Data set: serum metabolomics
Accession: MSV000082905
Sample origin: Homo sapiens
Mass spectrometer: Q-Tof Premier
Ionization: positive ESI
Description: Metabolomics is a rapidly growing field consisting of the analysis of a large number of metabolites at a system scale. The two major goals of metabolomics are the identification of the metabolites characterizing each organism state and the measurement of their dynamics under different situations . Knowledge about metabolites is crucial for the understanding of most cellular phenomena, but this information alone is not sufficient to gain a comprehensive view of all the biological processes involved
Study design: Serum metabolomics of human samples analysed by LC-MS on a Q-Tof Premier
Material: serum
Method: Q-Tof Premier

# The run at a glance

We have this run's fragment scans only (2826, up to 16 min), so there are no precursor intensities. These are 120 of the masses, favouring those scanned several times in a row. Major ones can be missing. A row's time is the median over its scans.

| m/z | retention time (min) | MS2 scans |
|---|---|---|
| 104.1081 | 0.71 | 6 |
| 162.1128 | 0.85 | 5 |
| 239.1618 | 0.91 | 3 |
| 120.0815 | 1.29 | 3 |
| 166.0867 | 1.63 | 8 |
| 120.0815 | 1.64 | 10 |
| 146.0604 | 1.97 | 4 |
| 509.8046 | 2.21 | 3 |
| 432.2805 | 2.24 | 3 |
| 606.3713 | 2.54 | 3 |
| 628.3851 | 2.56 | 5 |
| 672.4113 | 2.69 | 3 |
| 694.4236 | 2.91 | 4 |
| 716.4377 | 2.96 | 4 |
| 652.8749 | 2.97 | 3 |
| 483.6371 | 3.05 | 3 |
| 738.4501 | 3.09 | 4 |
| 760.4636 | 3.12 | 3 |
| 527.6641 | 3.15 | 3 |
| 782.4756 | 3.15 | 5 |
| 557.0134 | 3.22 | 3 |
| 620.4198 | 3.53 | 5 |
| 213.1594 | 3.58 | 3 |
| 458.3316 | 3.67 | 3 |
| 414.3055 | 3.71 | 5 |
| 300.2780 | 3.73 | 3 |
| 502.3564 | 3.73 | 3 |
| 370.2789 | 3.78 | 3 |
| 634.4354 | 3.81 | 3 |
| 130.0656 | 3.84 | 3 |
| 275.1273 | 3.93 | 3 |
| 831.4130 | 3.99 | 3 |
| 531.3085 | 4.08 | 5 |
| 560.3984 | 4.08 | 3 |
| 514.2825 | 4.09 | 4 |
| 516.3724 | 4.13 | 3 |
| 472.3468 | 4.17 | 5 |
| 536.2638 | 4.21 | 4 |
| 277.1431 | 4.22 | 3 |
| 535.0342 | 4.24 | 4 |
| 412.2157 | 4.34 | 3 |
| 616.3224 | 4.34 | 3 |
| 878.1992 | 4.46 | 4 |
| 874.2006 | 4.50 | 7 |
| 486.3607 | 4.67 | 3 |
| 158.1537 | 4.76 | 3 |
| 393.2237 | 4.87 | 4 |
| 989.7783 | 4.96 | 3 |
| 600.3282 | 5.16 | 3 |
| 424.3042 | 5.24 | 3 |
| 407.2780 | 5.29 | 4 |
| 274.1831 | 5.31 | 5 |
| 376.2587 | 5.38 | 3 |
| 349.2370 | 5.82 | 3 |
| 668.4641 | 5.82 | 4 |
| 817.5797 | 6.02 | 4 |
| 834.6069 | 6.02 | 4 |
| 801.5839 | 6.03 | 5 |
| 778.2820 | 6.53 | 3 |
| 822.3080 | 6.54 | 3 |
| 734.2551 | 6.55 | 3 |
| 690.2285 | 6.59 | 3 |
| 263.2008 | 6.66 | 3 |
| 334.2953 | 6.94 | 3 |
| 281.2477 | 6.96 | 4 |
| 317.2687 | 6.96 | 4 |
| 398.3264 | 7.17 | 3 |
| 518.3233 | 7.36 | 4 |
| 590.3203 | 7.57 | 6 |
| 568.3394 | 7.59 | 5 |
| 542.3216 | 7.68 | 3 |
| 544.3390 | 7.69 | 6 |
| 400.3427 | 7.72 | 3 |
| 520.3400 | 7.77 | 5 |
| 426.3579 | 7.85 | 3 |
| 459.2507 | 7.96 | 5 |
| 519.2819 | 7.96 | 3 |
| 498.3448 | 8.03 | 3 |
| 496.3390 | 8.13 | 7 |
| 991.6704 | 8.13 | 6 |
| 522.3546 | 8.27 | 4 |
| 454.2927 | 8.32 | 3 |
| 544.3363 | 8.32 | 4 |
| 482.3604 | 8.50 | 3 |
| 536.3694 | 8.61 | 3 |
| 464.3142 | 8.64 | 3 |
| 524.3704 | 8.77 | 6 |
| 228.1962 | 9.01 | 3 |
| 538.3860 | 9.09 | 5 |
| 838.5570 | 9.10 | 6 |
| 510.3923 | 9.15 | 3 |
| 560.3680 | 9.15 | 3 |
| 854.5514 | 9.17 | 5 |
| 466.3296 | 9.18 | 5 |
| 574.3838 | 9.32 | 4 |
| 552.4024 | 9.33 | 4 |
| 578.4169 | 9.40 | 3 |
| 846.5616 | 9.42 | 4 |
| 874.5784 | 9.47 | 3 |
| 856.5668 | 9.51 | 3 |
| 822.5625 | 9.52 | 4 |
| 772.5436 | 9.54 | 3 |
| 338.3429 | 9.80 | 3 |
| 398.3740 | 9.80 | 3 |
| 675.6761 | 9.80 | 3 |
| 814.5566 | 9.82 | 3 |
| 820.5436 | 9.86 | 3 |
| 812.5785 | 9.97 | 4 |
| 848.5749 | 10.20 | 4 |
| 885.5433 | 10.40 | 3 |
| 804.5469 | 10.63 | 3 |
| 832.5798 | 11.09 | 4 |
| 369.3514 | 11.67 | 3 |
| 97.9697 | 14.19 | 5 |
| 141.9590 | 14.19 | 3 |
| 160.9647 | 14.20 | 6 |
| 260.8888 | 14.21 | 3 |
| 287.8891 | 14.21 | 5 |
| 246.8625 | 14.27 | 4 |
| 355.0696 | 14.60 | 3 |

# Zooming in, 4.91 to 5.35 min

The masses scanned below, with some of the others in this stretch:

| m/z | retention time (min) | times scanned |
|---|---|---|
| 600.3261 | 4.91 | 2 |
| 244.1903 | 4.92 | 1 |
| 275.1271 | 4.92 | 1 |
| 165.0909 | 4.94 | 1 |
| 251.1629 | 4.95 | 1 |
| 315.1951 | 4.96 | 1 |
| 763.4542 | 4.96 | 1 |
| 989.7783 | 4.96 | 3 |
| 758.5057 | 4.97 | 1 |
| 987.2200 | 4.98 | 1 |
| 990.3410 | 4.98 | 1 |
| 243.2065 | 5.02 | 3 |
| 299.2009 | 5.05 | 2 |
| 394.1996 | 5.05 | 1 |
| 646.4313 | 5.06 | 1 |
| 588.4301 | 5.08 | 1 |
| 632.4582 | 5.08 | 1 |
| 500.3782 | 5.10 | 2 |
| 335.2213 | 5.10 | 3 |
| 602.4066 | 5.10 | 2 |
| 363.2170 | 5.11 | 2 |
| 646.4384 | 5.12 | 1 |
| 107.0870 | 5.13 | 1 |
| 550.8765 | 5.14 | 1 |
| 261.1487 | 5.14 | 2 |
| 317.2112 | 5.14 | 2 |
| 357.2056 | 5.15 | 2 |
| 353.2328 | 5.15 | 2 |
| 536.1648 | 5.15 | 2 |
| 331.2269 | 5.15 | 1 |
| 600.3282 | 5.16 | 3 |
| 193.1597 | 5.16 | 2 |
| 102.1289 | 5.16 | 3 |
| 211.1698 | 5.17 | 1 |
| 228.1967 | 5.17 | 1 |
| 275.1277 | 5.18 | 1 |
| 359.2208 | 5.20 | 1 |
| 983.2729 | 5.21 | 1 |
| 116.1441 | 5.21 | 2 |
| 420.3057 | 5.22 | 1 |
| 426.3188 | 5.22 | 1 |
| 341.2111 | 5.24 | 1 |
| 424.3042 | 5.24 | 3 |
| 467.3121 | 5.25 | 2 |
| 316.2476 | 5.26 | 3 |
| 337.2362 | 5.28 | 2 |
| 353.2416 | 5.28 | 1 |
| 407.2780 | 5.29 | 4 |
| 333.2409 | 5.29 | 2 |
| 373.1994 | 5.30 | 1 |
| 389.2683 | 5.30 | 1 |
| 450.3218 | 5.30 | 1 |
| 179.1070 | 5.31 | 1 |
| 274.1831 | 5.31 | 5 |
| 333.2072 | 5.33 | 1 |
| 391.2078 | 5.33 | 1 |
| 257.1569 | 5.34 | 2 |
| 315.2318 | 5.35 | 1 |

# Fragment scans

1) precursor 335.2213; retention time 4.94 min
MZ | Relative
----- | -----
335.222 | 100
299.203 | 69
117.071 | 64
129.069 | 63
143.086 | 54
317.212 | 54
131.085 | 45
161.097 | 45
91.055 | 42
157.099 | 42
Assigned ions: 317.212 C20H29O3+, 299.203 C20H27O2+, 143.086 C11H11+, 131.085 C10H11+, 129.069 C10H9+, 117.071 C9H9+. Composition C20H31O4+; not identified further. Estimated probability 1.00.

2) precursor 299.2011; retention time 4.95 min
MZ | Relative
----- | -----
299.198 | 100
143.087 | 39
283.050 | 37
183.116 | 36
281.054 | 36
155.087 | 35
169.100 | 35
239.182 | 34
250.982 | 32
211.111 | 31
Precursor loses C2H4O2 to 239.182. Low-mass fragments fit 155.087 C12H11+, 143.087 C11H11+.

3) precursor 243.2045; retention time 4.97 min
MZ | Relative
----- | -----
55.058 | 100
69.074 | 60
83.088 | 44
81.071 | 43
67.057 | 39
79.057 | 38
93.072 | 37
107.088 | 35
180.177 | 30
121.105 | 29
No confident match or formula.

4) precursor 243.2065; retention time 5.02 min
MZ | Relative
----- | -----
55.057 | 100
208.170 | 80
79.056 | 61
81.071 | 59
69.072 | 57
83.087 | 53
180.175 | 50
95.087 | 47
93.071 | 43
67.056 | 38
Tentative composition C13H27N2O2+. A better scan would help confirm this. Estimated probability 0.85.
Structure candidates for C13H23NO2 [M+NH4]+, most likely first: 12-cyanododecanoic acid, N#CCCCCCCCCCCCC(=O)O (0.26); not listed (0.74)

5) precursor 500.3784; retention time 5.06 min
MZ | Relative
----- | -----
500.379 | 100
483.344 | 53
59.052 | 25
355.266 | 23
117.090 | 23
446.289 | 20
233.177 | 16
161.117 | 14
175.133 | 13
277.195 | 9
Tentative composition C24H54NO9+.

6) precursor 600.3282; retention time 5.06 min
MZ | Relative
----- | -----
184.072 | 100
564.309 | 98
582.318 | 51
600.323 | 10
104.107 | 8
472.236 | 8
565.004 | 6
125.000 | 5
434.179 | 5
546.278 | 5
Fragments: 582.318 C30H49NO8P+, 564.309 C30H47NO7P+, 104.107 C5H14NO+. Probably PC 22:5;O, C30H50NO9P, as [M+H]+. Estimated probability 0.84.

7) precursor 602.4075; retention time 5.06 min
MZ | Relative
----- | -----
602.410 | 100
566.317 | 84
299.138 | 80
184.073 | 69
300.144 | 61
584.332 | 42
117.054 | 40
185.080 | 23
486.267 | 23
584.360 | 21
Low-mass fragments fit 117.054 C5H9O3+.

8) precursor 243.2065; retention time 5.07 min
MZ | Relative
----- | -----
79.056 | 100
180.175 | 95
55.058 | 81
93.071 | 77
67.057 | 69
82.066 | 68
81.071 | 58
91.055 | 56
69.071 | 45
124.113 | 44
Tentative composition C13H27N2O2+. A better scan would help confirm this. Estimated probability 0.88.
Structure candidates for C13H23NO2 [M+NH4]+, most likely first: 12-cyanododecanoic acid, N#CCCCCCCCCCCCC(=O)O (0.26); not listed (0.74)

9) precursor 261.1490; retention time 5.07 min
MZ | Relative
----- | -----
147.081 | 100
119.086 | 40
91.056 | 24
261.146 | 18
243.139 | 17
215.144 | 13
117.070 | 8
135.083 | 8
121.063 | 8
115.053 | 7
Peaks explained: 147.081 C10H11O+, 119.086 C9H11+, 91.056 C7H7+. Composition C16H21O3+; not identified further. Estimated probability 0.99.

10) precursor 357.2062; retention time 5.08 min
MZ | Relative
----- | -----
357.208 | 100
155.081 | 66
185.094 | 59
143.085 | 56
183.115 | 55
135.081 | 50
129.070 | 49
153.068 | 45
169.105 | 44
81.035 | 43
Composition C20H30NaO4+; not identified further. Another ion of the same compound would help confirm this. Estimated probability 0.93.

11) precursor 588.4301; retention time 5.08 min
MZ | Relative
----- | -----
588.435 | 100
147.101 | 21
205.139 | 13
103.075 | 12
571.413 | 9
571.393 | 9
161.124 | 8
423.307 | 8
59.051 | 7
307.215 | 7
Not annotated.

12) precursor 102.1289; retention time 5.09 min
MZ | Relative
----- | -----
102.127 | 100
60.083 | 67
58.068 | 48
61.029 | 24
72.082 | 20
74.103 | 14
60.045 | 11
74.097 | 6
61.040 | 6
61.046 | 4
Precursor loses C3H6 to 60.083. Low-mass fragments fit 74.097 C4H12N+, 72.082 C4H10N+.

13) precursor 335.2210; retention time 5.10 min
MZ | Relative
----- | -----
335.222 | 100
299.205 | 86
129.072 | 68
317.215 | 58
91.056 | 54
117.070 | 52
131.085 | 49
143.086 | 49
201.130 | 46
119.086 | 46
Fragments: 317.215 C20H29O3+, 201.130 C14H17O+, 143.086 C11H11+, 131.085 C10H11+, 117.070 C9H9+, 91.056 C7H7+. Composition C20H31O4+; not identified further. Estimated probability 1.00.

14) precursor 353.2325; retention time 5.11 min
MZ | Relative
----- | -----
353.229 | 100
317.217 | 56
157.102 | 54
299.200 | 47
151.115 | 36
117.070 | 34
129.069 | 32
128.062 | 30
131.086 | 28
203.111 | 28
Low-mass fragments fit 157.102 C12H13+, 131.086 C10H11+.

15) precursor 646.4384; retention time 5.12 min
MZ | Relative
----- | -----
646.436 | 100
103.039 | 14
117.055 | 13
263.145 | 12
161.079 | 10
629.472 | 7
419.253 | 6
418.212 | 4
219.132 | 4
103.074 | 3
Low-mass fragments fit 117.055 C5H9O3+, 103.039 C4H7O3+.

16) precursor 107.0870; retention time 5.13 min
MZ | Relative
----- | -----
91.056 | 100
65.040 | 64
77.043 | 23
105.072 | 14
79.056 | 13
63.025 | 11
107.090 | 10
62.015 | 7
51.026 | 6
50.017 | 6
Assigned ions: 79.056 C6H7+, 65.040 C5H5+. Composition C8H11+; not identified further. Some main peaks are unassigned, so the spectrum may be mixed.

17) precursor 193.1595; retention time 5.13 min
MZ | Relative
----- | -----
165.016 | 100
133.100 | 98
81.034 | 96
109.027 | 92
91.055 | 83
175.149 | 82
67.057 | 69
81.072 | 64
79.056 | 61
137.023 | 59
Tentative composition C13H21O+. Another ion of the same compound would help confirm this. Some main peaks are unassigned, so the spectrum may be mixed.

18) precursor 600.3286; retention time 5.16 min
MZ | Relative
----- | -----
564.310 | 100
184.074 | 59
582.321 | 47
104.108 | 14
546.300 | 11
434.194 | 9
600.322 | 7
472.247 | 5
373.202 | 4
Probably PC 22:5;O, C30H50NO9P, as [M+H]+. Estimated probability 0.85.

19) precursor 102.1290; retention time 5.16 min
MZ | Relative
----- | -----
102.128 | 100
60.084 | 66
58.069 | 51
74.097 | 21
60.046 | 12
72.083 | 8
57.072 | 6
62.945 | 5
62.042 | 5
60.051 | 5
Low-mass fragments fit 74.097 C4H12N+.

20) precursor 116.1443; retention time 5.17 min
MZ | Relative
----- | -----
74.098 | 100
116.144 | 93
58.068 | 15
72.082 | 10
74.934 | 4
Fragments: 74.098 C4H12N+, 72.082 C4H10N+. Ion C7H18N+, likely [M+H]+ of C7H17N; structure open. Estimated probability 0.72. Likely class: Organonitrogen compounds.
Structure candidates, most likely first: CCCN(CC)CC as [M+H]+ (0.20); ethyl-dimethyl-propylazanium, CCC[N+](C)(C)CC as [M]+ (0.04); methanidyl(dipropyl)azanium, [CH2-][NH+](CCC)CCC as [M+H]+ (0.04); not listed (0.72)

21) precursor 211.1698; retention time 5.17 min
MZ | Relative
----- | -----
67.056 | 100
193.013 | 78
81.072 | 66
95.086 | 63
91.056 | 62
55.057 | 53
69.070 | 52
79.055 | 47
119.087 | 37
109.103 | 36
Probably FA 13:1;O, C13H24O3, as [M+H-H2O]+. Estimated probability 0.70.

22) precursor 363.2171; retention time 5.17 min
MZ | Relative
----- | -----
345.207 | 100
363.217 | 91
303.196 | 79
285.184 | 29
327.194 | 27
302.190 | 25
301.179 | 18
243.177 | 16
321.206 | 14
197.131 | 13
Ion C21H31O5+, likely [M+H]+ of C21H30O5; structure open. Estimated probability 0.91. Likely class: Steroids and steroid derivatives.
Structure candidates for C21H30O5 [M+H]+, most likely first: 17,21-dihydroxy-5beta-pregnane-3,11,20-trione, CC12CCC(=O)CC1CCC1C2C(=O)CC2(C)C1CCC2(O)C(=O)CO (0.36); CC(=O)C1(O)CCC2C3C(=O)C(=O)C4CC(O)CCC4(C)C3CCC21C (0.22); CC(=O)C1(O)CCC2C3CCC4C(O)C(=O)CCC4(C)C3C(=O)CC21C (0.05); Poststerone, CC(=O)C1CCC2(O)C3=CC(=O)C4CC(O)C(O)CC4(C)C3CCC12C (0.04); not listed (0.33)

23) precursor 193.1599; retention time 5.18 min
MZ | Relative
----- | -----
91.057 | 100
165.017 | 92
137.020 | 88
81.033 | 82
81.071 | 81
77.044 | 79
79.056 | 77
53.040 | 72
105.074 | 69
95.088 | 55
Tentative composition C13H21O+. Another ion of the same compound would help confirm this. Some main peaks are unassigned, so the spectrum may be mixed.

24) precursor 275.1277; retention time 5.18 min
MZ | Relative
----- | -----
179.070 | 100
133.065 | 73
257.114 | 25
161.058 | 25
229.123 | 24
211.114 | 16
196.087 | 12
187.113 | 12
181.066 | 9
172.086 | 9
Composition C16H19O4+; not identified further. Possibly formed in the source. Estimated probability 0.96.

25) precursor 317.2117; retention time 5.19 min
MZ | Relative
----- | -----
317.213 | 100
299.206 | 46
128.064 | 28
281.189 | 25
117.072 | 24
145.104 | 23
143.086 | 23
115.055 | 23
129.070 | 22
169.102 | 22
Assigned ions: 281.189 C20H25O+, 143.086 C11H11+, 117.072 C9H9+, 115.055 C9H7+. Ion C20H29O3+, likely [M+H]+ of C20H28O3; structure open.

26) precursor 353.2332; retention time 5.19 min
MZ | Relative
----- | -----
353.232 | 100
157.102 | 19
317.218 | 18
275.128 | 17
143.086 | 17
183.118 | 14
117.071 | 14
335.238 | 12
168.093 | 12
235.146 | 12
Composition C20H33O5+; not identified further. Estimated probability 0.93.

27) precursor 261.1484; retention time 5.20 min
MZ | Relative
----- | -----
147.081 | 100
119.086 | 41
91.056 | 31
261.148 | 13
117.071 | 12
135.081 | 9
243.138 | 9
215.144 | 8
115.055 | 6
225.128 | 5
Composition C16H21O3+; not identified further. Estimated probability 0.99.

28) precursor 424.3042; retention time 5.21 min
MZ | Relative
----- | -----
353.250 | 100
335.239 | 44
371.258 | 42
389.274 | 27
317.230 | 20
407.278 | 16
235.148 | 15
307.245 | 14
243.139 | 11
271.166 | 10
Peaks explained: 353.250 C24H33O2+, 335.239 C24H31O+. [M+NH4]+ of C24H38O5; best candidate, uncertain: 7-Ketodeoxycholic acid, CC(CCC(=O)O)C1CCC2C3C(=O)CC4CC(O)CCC4(C)C3CC(O)C12C. Estimated probability 0.64. Likely class: Steroids and steroid derivatives.
Structure candidates for C24H38O5 [M+NH4]+, most likely first: 7-Ketodeoxycholic acid, CC(CCC(=O)O)C1CCC2C3C(=O)CC4CC(O)CCC4(C)C3CC(O)C12C (0.64); not listed (0.36)

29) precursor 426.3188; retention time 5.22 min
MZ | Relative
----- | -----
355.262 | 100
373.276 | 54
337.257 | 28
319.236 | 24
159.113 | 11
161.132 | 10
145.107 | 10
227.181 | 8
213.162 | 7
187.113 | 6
Composition C24H44NO5+; not identified further. Estimated probability 0.99. Likely class: Steroids and steroid derivatives.

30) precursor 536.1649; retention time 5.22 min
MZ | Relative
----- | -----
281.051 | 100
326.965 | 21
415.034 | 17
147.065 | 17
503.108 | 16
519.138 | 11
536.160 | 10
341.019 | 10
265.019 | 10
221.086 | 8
Likely siloxane background ion. Estimated probability 0.95.

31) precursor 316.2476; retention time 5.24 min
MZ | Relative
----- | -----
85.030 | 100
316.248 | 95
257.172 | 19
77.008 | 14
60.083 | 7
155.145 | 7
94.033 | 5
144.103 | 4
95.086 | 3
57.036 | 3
Composition C17H34NO4+; not identified further. A better scan would help confirm this. Some main peaks are unassigned, so the spectrum may be mixed.

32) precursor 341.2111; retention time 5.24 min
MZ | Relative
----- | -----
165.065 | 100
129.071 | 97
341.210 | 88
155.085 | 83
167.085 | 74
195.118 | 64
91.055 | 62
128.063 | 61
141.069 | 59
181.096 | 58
Fragments: 155.085 C12H11+, 129.071 C10H9+. Composition C22H29O3+; not identified further. Estimated probability 1.00.
Structure candidates for C22H30O4 [M+H-H2O]+, most likely first: Canrenoic acid, CC12CCC(=O)C=C1C=CC1C2CCC2(C)C1CCC2(O)CCC(=O)O (0.30); CC#CCC(C)C(O)C=CC1C(O)CC2C=C(C=CCCC(=O)O)CC21 (0.05); not listed (0.65)

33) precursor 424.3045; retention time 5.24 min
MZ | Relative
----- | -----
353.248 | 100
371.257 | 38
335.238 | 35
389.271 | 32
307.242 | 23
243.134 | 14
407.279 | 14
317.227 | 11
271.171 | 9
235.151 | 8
[M+NH4]+ of C24H38O5; best candidate, uncertain: 7-Ketodeoxycholic acid, CC(CCC(=O)O)C1CCC2C3C(=O)CC4CC(O)CCC4(C)C3CC(O)C12C. Estimated probability 0.64. Likely class: Steroids and steroid derivatives.
Structure candidates for C24H38O5 [M+NH4]+, most likely first: 7-Ketodeoxycholic acid, CC(CCC(=O)O)C1CCC2C3C(=O)CC4CC(O)CCC4(C)C3CC(O)C12C (0.64); not listed (0.36)

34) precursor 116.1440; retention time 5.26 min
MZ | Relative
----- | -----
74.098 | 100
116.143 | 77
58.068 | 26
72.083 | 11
Tentative composition C7H18N+. Some main peaks are unassigned, so the spectrum may be mixed.

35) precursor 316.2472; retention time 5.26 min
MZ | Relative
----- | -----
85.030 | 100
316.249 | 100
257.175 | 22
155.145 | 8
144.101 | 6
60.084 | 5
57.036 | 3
CAR 10:0, C17H33NO4, [M+H]+ (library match). Compound class: acylcarnitine.

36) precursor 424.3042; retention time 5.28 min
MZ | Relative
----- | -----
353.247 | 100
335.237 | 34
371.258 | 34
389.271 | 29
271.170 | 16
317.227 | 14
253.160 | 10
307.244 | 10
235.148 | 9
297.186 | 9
[M+NH4]+ of C24H38O5; best candidate, uncertain: 7-Ketodeoxycholic acid, CC(CCC(=O)O)C1CCC2C3C(=O)CC4CC(O)CCC4(C)C3CC(O)C12C. Estimated probability 0.65. Likely class: Steroids and steroid derivatives.
Structure candidates for C24H38O5 [M+NH4]+, most likely first: 7-Ketodeoxycholic acid, CC(CCC(=O)O)C1CCC2C3C(=O)CC4CC(O)CCC4(C)C3CC(O)C12C (0.65); not listed (0.35)

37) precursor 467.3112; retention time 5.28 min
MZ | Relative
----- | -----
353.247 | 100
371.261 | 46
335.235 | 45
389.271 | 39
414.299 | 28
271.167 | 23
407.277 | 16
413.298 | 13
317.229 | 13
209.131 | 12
Tentative formulas, best first: C25H43N2O6+, score 0.33.

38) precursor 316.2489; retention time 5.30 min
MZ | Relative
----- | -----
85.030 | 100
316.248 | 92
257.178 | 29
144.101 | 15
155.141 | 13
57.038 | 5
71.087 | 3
Characteristic ions: 85.030 acylcarnitine marker. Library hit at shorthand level: CAR 10:0 | C17H33NO4 | [M+H]+. The spectrum gives chain length, not branching or attachment site.

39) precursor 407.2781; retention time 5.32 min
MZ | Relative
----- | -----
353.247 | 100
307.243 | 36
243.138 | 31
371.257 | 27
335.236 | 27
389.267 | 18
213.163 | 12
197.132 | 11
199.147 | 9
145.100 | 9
Appears at about the same time as scan 28, and the two masses fit one molecule, C24H38O5, as [M+NH4]+ there and [M+H]+ here. Going by this scan only: [M+H]+, C24H38O5, C1CC(C(C)CCC(=O)O)C2(C)C(=O)CC3C(C(O)CC4CC(O)CCC43C)C12, 3-alpha-7-beta-12-keto [level 2] Stereochemistry is not determined.

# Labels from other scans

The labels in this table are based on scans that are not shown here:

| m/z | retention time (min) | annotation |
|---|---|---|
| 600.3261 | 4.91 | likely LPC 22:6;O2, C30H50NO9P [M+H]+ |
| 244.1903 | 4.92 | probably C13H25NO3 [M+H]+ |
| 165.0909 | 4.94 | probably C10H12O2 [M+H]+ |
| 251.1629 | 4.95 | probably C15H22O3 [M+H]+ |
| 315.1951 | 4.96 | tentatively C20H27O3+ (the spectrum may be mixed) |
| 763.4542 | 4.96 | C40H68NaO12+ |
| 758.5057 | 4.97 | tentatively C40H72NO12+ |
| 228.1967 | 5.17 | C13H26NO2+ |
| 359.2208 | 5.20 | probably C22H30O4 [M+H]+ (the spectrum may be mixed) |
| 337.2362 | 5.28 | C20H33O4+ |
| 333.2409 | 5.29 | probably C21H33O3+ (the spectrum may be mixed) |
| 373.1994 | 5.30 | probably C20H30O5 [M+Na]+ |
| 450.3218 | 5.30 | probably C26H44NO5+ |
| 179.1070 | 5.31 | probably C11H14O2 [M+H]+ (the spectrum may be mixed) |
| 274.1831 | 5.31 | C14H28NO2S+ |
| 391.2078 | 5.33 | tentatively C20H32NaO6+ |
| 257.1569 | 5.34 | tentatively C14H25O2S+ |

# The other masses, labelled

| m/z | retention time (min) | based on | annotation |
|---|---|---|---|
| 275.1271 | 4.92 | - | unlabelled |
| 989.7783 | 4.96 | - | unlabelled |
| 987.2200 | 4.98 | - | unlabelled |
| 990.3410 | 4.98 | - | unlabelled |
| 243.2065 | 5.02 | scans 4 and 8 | tentatively C13H27N2O2+ |
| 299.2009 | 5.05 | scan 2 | unlabelled |
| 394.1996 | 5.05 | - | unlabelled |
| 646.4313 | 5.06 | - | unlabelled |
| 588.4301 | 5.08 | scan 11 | unlabelled |
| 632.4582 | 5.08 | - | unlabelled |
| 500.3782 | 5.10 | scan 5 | tentatively C24H54NO9+ |
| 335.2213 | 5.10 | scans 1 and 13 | C20H31O4+ |
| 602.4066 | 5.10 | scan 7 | unlabelled |
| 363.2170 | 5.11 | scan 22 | probably C21H30O5 [M+H]+ |
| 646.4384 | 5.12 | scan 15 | unlabelled |
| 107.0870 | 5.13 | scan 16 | probably C8H11+ (the spectrum may be mixed) |
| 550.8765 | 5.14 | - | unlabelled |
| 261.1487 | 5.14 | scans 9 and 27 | C16H21O3+ |
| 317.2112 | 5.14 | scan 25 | probably C20H28O3 [M+H]+ |
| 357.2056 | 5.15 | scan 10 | probably C20H30NaO4+ |
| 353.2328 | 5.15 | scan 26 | C20H33O5+ |
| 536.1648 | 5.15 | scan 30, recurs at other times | probably a siloxane background ion (perhaps background, or a peak's tail) |
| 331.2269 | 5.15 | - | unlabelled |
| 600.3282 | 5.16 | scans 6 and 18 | likely PC 22:5;O, C30H50NO9P [M+H]+ |
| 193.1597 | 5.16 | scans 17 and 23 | tentatively C13H21O+ (the spectrum may be mixed) |
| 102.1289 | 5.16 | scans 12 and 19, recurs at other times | unlabelled (perhaps background, or a peak's tail) |
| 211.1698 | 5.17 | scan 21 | likely FA 13:1;O, C13H24O3 [M+H-H2O]+ |
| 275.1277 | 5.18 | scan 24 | C16H19O4+ |
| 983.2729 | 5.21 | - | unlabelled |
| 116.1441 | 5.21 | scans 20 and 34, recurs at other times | probably C7H17N [M+H]+ (perhaps background, or a peak's tail) |
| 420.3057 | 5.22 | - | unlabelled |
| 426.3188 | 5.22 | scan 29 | C24H44NO5+ |
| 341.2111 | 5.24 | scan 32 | C22H29O3+ |
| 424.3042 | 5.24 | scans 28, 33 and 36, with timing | tentatively 7-Ketodeoxycholic acid, C24H38O5 [M+NH4]+, though it may just be [M+NH4]+ of the molecule that gives 407.2780 (putatively 3-alpha-7-beta-12-keto) |
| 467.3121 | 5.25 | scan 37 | unlabelled |
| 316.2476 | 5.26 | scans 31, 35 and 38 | putatively CAR 10:0, C17H33NO4 [M+H]+ |
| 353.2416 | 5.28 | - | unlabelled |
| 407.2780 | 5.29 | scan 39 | putatively 3-alpha-7-beta-12-keto, C24H38O5 [M+H]+ |
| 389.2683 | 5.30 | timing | probably [M+H-H2O]+ of the molecule that gives 407.2780 (putatively 3-alpha-7-beta-12-keto) |
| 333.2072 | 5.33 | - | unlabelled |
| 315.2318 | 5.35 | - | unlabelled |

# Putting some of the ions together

- At 5.29 min, 2 masses probably come from one molecule, putatively 3-alpha-7-beta-12-keto (C24H38O5): 407.2780 [M+H]+ and 389.2683 [M+H-H2O]+.